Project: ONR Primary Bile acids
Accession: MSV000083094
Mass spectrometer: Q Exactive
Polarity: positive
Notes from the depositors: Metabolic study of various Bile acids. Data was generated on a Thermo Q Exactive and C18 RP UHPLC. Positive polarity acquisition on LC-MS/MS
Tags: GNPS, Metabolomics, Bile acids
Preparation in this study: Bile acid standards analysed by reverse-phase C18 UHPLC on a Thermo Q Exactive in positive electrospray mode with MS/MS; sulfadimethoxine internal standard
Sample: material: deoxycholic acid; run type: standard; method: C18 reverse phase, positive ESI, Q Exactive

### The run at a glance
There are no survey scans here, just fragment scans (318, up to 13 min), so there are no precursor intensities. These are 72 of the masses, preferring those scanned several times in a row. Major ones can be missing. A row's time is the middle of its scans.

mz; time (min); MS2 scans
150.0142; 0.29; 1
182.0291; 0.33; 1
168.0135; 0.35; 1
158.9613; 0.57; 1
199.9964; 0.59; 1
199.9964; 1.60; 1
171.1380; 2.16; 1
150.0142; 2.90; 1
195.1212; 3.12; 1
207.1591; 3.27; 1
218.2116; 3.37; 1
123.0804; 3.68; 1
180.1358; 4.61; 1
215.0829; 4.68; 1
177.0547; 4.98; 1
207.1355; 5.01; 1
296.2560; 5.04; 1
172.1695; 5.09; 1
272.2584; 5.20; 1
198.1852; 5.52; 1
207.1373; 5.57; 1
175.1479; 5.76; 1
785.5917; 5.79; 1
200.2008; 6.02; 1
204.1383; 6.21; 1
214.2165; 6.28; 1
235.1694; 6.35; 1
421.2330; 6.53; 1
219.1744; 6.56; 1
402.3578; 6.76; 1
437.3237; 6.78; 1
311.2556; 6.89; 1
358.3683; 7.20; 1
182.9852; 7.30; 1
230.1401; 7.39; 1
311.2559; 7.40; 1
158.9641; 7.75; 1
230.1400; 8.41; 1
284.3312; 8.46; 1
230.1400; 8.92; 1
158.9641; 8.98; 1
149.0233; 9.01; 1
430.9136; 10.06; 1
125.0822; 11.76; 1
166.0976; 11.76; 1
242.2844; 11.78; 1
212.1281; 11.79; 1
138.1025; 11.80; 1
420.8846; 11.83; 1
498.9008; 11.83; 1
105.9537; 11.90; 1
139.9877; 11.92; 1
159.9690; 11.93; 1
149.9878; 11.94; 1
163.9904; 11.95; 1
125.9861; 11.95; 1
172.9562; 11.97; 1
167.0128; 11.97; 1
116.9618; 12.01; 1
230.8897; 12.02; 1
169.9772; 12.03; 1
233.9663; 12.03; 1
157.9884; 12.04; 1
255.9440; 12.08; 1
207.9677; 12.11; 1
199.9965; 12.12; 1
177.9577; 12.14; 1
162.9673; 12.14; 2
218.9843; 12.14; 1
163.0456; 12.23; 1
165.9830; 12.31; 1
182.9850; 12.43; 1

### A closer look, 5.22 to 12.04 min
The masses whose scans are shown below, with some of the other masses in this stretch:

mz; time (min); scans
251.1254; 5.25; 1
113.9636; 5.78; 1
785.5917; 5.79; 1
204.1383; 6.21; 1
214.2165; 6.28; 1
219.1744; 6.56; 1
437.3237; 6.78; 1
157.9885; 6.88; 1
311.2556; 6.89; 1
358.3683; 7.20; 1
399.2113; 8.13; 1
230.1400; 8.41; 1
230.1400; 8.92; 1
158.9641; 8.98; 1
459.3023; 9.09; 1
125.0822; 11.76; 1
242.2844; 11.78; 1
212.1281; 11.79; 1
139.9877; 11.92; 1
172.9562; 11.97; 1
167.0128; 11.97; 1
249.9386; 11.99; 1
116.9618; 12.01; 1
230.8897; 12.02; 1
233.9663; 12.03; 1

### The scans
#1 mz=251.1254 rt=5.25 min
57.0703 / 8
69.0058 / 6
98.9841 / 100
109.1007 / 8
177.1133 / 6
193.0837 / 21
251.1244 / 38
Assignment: Best ion formula, uncertain: C12H20NaO4+. (p = 0.88).
Assigned peaks: 57.0703 = C4H9+ | 109.1007 = C8H13+ | 193.0837 = C9H14NaO3+ | 251.1244 = precursor

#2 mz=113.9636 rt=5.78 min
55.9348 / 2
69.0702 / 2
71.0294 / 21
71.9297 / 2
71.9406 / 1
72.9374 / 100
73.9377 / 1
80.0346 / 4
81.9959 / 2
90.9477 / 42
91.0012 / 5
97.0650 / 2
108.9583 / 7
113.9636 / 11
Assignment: Probably not a sample metabolite as such: iron adduct ion, FeC2H4NO+. (p = 0.97)

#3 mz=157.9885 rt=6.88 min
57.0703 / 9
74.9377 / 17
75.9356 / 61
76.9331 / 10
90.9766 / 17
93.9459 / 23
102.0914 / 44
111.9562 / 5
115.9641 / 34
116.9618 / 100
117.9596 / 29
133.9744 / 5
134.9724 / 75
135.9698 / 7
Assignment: Likely inorganic or metal-containing ion. (p = 0.80)

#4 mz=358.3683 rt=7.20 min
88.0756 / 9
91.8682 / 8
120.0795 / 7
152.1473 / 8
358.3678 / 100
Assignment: Composition C22H48NO2+; not identified further.

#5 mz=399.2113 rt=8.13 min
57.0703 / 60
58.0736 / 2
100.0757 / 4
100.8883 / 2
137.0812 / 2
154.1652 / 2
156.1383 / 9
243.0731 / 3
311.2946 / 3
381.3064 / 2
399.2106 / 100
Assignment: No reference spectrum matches. No confident formula.

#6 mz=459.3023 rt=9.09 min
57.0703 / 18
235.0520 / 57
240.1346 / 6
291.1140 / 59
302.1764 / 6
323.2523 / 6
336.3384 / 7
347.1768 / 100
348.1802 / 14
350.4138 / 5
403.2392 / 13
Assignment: C28H44O3P+; most likely C28H43O3P as [M+H]+. No structure assigned. (p = 0.89). Likely class: Benzene and substituted derivatives.
Chance of each structure for C28H43O3P [M+H]+: bis(2,4-ditert-butylphenyl) hydrogen phosphite, CC(C)(C)c1ccc(OP(O)Oc2ccc(C(C)(C)C)cc2C(C)(C)C)c(C(C)(C)C)c1: 0.49 | bis(3,5-ditert-butylphenyl) hydrogen phosphite, CC(C)(C)c1cc(OP(O)Oc2cc(C(C)(C)C)cc(C(C)(C)C)c2)cc(C(C)(C)C)c1: 0.03 | bis(3,4-ditert-butylphenyl) hydrogen phosphite, CC(C)(C)c1ccc(OP(O)Oc2ccc(C(C)(C)C)c(C(C)(C)C)c2)cc1C(C)(C)C: 0.03 | none of these: 0.45
Assigned peaks: 57.0703 = C4H9+ | 235.0520 = C12H12O3P+ | 291.1140 = C16H20O3P+ | 347.1768 = C20H28O3P+ | 403.2392 = C24H36O3P+

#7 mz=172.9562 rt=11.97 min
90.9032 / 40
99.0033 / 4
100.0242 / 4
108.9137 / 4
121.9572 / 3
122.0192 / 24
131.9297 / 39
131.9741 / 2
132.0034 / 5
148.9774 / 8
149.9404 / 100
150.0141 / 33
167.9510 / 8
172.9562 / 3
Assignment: Likely inorganic or metal-containing ion. (p = 0.80)

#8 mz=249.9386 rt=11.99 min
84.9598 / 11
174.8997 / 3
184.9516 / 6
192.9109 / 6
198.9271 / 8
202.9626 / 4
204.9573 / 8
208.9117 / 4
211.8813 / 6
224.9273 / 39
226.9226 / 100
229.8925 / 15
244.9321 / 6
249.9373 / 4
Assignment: Likely inorganic or metal-containing ion. (p = 0.80)

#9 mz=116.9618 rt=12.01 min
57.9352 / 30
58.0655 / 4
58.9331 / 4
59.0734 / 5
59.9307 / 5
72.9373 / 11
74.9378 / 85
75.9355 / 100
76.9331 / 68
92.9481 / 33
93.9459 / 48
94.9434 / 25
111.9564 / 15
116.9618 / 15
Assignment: Likely inorganic or metal-containing ion. (p = 0.80)

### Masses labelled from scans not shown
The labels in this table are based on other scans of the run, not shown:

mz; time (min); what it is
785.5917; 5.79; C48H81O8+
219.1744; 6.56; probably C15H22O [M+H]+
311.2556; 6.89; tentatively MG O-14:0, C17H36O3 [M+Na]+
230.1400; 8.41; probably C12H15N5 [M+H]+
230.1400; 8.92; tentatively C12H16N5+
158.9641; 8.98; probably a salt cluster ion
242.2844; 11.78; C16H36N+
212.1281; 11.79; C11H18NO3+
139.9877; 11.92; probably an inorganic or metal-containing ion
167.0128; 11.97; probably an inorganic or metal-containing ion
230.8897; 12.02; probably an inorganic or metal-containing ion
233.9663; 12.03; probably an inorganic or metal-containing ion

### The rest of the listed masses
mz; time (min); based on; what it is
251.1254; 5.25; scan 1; tentatively C12H20NaO4+
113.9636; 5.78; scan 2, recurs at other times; probably an iron adduct ion (perhaps background, or a peak's tail)
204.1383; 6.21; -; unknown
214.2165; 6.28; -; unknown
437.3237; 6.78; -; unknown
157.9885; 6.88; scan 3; probably an inorganic or metal-containing ion
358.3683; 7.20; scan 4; probably C22H48NO2+
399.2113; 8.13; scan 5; unknown
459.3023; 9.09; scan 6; probably C28H43O3P [M+H]+
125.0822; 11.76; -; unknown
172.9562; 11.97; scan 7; probably an inorganic or metal-containing ion
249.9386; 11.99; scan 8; probably an inorganic or metal-containing ion
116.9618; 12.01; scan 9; probably an inorganic or metal-containing ion